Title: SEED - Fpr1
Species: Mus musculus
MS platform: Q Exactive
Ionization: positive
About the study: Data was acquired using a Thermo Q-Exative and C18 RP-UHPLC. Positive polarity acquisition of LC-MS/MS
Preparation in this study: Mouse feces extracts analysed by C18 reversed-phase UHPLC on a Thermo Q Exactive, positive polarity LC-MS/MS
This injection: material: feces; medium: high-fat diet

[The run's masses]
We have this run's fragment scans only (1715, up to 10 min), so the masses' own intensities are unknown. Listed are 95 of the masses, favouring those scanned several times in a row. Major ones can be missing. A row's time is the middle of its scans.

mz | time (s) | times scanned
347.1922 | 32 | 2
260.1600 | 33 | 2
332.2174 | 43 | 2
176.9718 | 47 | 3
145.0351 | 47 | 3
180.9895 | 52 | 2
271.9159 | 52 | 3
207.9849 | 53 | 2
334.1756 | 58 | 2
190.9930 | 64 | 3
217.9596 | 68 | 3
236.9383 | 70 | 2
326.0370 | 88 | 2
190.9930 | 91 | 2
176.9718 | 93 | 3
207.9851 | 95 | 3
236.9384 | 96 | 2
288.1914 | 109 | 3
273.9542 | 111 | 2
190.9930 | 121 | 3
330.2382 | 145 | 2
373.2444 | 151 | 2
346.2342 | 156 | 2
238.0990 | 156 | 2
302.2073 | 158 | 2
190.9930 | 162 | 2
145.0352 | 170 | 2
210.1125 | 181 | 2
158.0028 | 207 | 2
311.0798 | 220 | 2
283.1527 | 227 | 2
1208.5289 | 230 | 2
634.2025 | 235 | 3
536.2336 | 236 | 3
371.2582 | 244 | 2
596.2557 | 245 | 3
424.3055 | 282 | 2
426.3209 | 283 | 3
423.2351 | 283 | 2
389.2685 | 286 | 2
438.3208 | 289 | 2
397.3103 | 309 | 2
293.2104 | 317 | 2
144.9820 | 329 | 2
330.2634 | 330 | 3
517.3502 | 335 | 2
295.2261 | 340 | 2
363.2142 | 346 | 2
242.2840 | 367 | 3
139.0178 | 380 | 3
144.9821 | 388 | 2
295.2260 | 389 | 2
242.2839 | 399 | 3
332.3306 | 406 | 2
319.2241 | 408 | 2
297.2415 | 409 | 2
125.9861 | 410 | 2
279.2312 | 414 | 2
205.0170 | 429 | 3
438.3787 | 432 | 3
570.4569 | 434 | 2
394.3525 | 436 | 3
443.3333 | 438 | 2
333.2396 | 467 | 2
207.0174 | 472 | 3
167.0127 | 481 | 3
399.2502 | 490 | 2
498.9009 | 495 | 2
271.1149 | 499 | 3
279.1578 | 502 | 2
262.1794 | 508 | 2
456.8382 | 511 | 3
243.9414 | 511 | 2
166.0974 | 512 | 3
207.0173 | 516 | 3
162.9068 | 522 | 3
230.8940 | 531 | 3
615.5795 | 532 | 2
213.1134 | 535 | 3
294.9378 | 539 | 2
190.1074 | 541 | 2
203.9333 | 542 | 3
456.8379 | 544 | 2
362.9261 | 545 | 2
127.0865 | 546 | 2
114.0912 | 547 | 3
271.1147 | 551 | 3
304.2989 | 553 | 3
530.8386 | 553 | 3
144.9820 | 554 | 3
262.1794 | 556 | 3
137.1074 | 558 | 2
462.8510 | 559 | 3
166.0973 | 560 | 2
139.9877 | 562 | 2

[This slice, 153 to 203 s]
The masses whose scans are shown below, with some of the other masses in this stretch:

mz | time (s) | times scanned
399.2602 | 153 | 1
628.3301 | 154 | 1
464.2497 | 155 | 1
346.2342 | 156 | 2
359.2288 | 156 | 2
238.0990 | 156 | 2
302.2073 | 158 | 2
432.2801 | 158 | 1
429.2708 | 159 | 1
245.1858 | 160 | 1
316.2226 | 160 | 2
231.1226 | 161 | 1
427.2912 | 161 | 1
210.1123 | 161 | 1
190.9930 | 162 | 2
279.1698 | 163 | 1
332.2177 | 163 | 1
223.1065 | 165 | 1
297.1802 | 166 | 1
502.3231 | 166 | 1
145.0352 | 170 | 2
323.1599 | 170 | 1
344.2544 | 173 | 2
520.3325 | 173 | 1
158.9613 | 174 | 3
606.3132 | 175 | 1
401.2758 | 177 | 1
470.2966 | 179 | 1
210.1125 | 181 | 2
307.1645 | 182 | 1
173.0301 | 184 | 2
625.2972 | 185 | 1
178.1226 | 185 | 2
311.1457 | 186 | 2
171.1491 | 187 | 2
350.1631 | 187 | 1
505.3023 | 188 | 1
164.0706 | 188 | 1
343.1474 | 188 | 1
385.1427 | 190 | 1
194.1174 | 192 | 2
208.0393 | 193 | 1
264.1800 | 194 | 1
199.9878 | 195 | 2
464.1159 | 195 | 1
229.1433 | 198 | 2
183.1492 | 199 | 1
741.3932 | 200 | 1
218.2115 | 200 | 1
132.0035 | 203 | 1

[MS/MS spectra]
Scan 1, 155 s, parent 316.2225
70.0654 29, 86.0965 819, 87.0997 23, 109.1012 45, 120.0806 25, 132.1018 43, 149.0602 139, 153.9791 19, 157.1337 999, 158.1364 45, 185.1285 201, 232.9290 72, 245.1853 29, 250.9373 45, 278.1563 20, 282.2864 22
Ion C15H30N3O4+, likely [M+H]+ of C15H29N3O4; structure open.
Peak assignments: 86.0965: C5H12N+; 109.1012: C8H13+; 132.1018: C6H14NO2+; 149.0602: C9H9O2+; 157.1337: C8H17N2O+; 185.1285: C9H17N2O2+
Candidates for C15H29N3O4 [M+H]+, with the chance of each: 0.08 Ala-Ile-Ile, CCC(C)C(NC(=O)C(NC(=O)C(C)N)C(C)CC)C(=O)O; 0.06 Ala-Ile-Leu, CCC(C)C(NC(=O)C(C)N)C(=O)NC(CC(C)C)C(=O)O; 0.05 Ala-Leu-Ile, CCC(C)C(NC(=O)C(CC(C)C)NC(=O)C(C)N)C(=O)O; 0.03 Ala-Leu-Leu, CC(C)CC(NC(=O)C(CC(C)C)NC(=O)C(C)N)C(=O)O; 0.78 none of these

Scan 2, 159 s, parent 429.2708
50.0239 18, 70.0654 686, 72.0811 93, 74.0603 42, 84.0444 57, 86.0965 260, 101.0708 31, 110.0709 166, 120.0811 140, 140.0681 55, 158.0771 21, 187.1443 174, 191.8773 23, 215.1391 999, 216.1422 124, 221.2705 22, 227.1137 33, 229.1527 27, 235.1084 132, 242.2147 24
Composition C20H37N4O6+; not identified further.
Peak assignments: 70.0654: C4H8N+; 72.0811: C4H10N+; 74.0603: C3H8NO+; 84.0444: C4H6NO+; 86.0965: C5H12N+; 110.0709: C5H8N3+; 120.0811: C8H10N+; 187.1443: C9H19N2O2+; 215.1391: C10H19N2O3+; 235.1084: C12H15N2O3+

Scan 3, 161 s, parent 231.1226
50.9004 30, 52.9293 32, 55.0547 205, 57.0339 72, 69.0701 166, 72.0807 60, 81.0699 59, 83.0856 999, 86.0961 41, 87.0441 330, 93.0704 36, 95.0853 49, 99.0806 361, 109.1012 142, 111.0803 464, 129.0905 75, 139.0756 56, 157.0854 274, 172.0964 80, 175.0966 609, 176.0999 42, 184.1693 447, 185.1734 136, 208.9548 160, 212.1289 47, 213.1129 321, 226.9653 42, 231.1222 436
Ion formula probably C11H19O5+.
Peak assignments: 55.0547: C4H7+; 57.0339: C3H5O+; 69.0701: C5H9+; 81.0699: C6H9+; 83.0856: C6H11+; 87.0441: C4H7O2+; 95.0853: C7H11+; 99.0806: C6H11O+; 109.1012: C8H13+; 111.0803: C7H11O+; 129.0905: C7H13O2+; 139.0756: C8H11O2+ (loss of C3H8O3); 157.0854: C8H13O3+ (loss of C3H6O2); 175.0966: C8H15O4+ (loss of C3H4O); 213.1129: C11H17O4+ (loss of H2O); 231.1222: C11H19O5+ precursor
Candidates for C11H18O5 [M+H]+, with the chance of each: 0.33 8-(oxiran-2-ylmethoxy)-8-oxooctanoic acid, O=C(O)CCCCCCC(=O)OCC1CO1; 0.03 O=C1CCCCCCC(=O)OC(CO)CO1 (in silico); 0.64 none of these

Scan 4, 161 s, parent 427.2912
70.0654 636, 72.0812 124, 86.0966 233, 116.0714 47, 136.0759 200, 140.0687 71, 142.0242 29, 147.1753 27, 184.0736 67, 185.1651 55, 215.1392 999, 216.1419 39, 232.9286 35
Ion C21H39N4O5+, likely [M+H]+ of C21H38N4O5; structure open. Class: Polypeptides.
Peak assignments: 70.0654: C4H8N+; 72.0812: C4H10N+; 86.0966: C5H12N+; 116.0714: C5H10NO2+; 136.0759: C8H10NO+; 185.1651: C10H21N2O+; 215.1392: C10H19N2O3+
Candidates for C21H38N4O5 [M+H]+, with the chance of each: 0.15 CC(C)CC(NC(=O)C(N)C(C)C)C(=O)N1CCCC1C(=O)NC(C(=O)O)C(C)C; 0.07 CCC(C)C(NC(=O)C(N)C(C)C)C(=O)N1CCCC1C(=O)NC(C(=O)O)C(C)C (in silico); 0.78 none of these

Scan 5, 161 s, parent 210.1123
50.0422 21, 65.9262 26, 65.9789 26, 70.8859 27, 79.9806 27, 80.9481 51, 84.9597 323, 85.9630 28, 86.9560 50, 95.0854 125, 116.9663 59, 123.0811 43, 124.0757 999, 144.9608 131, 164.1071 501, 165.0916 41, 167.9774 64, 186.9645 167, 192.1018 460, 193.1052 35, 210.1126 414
Composition C11H16NO3+; not identified further.
Peak assignments: 95.0854: C7H11+; 123.0811: C8H11O+ (loss of C3H5NO2); 124.0757: C7H10NO+ (loss of C4H6O2); 164.1071: C10H14NO+ (loss of CH2O2); 165.0916: C10H13O2+ (loss of CH3NO); 192.1018: C11H14NO2+ (loss of H2O); 210.1126: C11H16NO3+ precursor

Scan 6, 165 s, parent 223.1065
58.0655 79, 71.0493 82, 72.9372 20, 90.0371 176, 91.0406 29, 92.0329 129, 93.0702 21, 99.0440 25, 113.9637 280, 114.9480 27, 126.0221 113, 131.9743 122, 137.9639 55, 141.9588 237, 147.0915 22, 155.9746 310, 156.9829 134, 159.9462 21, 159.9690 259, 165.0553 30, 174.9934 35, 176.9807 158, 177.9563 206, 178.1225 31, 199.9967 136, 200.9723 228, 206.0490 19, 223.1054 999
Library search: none. No confident formula. Small ions: 147.0915 C9H11N2+, 99.0440 C5H7O2+, 93.0702 C7H9+, 71.0493 C4H7O+, 58.0655 C3H8N+.

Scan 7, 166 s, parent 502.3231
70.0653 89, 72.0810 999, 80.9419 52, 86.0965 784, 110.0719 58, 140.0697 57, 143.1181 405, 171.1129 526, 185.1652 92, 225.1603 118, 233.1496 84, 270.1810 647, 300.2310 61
Ion C23H44N5O7+, likely [M+H]+ of C23H43N5O7; structure open. Class: Carboxylic acids and derivatives.
Peak assignments: 70.0653: C4H8N+; 72.0810: C4H10N+; 86.0965: C5H12N+; 110.0719: C5H8N3+; 140.0697: C7H10NO2+; 143.1181: C7H15N2O+; 171.1129: C8H15N2O2+; 185.1652: C10H21N2O+; 225.1603: C12H21N2O2+; 233.1496: C10H21N2O4+; 270.1810: C13H24N3O3+; 300.2310: C20H30NO+

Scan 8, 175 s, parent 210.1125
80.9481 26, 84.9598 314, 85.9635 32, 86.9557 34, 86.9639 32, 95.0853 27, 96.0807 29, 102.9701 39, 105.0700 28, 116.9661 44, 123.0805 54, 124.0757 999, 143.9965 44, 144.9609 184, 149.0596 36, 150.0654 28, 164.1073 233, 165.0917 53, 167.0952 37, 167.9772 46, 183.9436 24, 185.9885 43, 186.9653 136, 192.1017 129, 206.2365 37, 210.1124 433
Composition C11H16NO3+; not identified further.
Peak assignments: 123.0805: C8H11O+ (loss of C3H5NO2); 124.0757: C7H10NO+ (loss of C4H6O2); 164.1073: C10H14NO+ (loss of CH2O2); 165.0917: C10H13O2+ (loss of CH3NO); 192.1017: C11H14NO2+ (loss of H2O); 210.1124: C11H16NO3+ precursor

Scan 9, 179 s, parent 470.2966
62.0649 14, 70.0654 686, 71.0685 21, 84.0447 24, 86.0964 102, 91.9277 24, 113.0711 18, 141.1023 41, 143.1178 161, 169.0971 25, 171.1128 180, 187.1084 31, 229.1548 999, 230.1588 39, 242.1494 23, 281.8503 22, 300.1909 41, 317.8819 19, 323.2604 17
Ion C22H40N5O6+, likely [M+H]+ of C22H39N5O6; structure open. Class: Polypeptides.
Peak assignments: 70.0654: C4H8N+; 86.0964: C5H12N+; 141.1023: C7H13N2O+; 143.1178: C7H15N2O+; 171.1128: C8H15N2O2+; 229.1548: C11H21N2O3+; 300.1909: C14H26N3O4+

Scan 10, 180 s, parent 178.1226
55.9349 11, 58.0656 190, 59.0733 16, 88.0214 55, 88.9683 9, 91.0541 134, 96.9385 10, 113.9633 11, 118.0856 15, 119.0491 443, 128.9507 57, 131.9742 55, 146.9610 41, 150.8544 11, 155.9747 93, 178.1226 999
Composition C11H16NO+; not identified further.
Peak assignments: 58.0656: C3H8N+; 91.0541: C7H7+ (loss of C4H9NO); 119.0491: C8H7O+ (loss of C3H9N); 178.1226: C11H16NO+ precursor
Candidates for C11H16NO [M]+, with the chance of each: 0.28 (2-formylphenyl)methyl-trimethylazanium, C[N+](C)(C)Cc1ccccc1C=O; 0.17 trimethyl(phenacyl)azanium, C[N+](C)(C)CC(=O)c1ccccc1; 0.11 (3-formylphenyl)methyl-trimethylazanium, C[N+](C)(C)Cc1cccc(C=O)c1; 0.07 (4-formylphenyl)methyl-trimethylazanium, C[N+](C)(C)Cc1ccc(C=O)cc1; 0.37 none of these

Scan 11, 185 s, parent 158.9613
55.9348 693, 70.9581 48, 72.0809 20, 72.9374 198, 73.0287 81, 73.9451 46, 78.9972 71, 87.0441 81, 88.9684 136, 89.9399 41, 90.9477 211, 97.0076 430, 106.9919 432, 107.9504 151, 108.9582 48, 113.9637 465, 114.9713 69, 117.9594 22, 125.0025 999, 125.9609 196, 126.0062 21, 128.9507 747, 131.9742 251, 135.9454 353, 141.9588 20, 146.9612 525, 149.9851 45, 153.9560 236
Reads as salt cluster ion.

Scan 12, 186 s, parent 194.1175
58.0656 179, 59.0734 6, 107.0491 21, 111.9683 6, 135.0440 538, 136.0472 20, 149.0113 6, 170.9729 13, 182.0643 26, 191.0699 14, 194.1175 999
[M]+ of C11H16NO2; best candidate, uncertain: (4-carboxyphenyl)methyl-trimethylazanium, C[N+](C)(C)Cc1ccc(C(=O)O)cc1.
Peak assignments: 58.0656: C3H8N+; 135.0440: C8H7O2+ (loss of C3H9N); 194.1175: C11H16NO2+ precursor
Candidates for C11H16NO2 [M]+, with the chance of each: 0.58 (4-carboxyphenyl)methyl-trimethylazanium, C[N+](C)(C)Cc1ccc(C(=O)O)cc1; 0.06 (3-carboxyphenyl)methyl-trimethylazanium, C[N+](C)(C)Cc1cccc(C(=O)O)c1; 0.36 none of these

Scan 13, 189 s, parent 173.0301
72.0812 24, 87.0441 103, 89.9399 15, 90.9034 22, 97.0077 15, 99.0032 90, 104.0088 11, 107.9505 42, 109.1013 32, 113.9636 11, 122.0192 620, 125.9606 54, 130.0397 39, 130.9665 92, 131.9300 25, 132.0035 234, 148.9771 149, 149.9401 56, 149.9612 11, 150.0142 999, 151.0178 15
Reads as inorganic or metal-containing ion. A better scan would help confirm this.

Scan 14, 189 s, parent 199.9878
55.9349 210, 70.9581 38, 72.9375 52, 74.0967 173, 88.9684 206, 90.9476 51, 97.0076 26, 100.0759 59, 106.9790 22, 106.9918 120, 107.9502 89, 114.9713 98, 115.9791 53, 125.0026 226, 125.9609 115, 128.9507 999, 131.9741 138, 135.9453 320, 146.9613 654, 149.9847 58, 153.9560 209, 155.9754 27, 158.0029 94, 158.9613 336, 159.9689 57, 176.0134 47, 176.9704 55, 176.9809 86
Reads as inorganic or metal-containing ion.

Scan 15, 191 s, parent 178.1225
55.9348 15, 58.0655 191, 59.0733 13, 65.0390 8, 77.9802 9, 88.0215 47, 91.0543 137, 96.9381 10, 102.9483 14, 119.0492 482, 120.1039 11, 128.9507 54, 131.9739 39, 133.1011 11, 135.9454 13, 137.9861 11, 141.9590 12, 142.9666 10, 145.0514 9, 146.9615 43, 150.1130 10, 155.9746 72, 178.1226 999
Composition C11H16NO+; not identified further.
Peak assignments: 58.0655: C3H8N+; 91.0543: C7H7+ (loss of C4H9NO); 119.0492: C8H7O+ (loss of C3H9N); 178.1226: C11H16NO+ precursor
Candidates for C11H16NO [M]+, with the chance of each: 0.28 (2-formylphenyl)methyl-trimethylazanium, C[N+](C)(C)Cc1ccccc1C=O; 0.17 trimethyl(phenacyl)azanium, C[N+](C)(C)CC(=O)c1ccccc1; 0.11 (3-formylphenyl)methyl-trimethylazanium, C[N+](C)(C)Cc1cccc(C=O)c1; 0.07 (4-formylphenyl)methyl-trimethylazanium, C[N+](C)(C)Cc1ccc(C=O)cc1; 0.37 none of these

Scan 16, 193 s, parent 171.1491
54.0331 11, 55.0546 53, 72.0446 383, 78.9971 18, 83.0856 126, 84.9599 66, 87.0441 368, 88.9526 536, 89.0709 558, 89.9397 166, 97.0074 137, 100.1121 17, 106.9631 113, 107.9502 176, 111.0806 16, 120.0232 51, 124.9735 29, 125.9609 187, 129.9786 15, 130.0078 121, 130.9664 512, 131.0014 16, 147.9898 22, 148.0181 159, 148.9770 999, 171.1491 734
Ion C9H19N2O+, likely [M+H]+ of C9H18N2O; structure open. Much of the strong signal is not assigned to this ion.

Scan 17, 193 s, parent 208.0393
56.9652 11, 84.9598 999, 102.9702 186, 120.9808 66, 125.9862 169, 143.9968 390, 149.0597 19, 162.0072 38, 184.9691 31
Probably not a sample metabolite as such: calcium adduct ion, CaC7H10N3O2+.

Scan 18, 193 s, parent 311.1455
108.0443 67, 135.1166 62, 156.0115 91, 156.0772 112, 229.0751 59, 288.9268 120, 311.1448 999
Composition C14H24NaO6+; not identified further. This ion alone may not settle the call.

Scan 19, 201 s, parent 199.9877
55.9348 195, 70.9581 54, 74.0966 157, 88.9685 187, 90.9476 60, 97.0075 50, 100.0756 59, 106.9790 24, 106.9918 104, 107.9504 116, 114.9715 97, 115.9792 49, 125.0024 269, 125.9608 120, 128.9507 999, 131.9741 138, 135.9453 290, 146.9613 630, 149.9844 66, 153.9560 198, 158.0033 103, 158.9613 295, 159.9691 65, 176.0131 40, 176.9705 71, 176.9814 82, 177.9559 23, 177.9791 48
Reads as inorganic or metal-containing ion.

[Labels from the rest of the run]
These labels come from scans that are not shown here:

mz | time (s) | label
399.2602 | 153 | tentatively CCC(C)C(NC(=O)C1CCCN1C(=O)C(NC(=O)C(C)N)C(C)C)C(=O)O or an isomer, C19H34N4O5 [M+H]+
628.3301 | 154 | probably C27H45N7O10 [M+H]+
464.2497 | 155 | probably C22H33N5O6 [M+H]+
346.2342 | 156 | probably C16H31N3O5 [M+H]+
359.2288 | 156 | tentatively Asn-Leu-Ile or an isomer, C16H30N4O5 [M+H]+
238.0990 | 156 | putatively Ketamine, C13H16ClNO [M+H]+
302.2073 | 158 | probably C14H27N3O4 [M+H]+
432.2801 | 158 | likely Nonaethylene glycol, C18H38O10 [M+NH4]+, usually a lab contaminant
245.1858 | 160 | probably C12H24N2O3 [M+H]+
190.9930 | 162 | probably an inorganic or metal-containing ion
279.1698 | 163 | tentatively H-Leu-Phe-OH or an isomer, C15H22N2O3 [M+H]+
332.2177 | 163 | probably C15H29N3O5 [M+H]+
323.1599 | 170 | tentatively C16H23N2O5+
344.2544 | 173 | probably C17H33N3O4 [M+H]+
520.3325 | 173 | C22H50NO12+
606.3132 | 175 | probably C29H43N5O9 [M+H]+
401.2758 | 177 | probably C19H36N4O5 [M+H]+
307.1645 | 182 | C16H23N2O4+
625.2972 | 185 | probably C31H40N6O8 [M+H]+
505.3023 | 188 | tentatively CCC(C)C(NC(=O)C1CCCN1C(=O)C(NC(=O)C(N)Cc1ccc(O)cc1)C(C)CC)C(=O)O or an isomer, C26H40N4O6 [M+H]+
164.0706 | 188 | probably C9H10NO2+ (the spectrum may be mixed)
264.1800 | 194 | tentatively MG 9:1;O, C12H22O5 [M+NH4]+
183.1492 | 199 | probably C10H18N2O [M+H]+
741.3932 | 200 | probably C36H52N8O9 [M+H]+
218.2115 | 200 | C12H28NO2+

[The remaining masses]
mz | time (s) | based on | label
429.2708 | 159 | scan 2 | C20H37N4O6+
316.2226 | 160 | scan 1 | probably C15H29N3O4 [M+H]+
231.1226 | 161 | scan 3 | tentatively C11H19O5+
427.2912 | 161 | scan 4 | probably C21H38N4O5 [M+H]+
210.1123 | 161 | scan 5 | C11H16NO3+
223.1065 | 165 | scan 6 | unknown
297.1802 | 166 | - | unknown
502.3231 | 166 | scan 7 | probably C23H43N5O7 [M+H]+
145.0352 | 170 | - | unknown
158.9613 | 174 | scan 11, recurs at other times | probably a salt cluster ion (perhaps background, or a peak's tail)
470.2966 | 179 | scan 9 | probably C22H39N5O6 [M+H]+
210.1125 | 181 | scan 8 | C11H16NO3+
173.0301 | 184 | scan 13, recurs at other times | probably an inorganic or metal-containing ion (perhaps background, or a peak's tail)
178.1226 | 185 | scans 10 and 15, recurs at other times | C11H16NO+ (perhaps background, or a peak's tail)
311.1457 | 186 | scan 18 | probably C14H24NaO6+
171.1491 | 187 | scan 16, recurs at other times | probably C9H18N2O [M+H]+ (the spectrum may be mixed) (perhaps background, or a peak's tail)
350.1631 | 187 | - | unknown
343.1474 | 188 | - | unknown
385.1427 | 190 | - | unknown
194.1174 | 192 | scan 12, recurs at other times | tentatively (4-carboxyphenyl)methyl-trimethylazanium, C11H16NO2 [M]+, usually a lab contaminant (perhaps background, or a peak's tail)
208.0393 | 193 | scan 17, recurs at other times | probably a calcium adduct ion (perhaps background, or a peak's tail)
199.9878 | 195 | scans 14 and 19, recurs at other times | probably an inorganic or metal-containing ion (perhaps background, or a peak's tail)
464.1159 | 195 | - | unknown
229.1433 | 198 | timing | probably [M+H-H2O]+ of the molecule that gives 264.1800 (tentatively MG 9:1;O)
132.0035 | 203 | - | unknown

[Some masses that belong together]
- At 194 s, 2 masses probably come from one molecule, tentatively MG 9:1;O (C12H22O5): 264.1800 [M+NH4]+ and 229.1433 [M+H-H2O]+.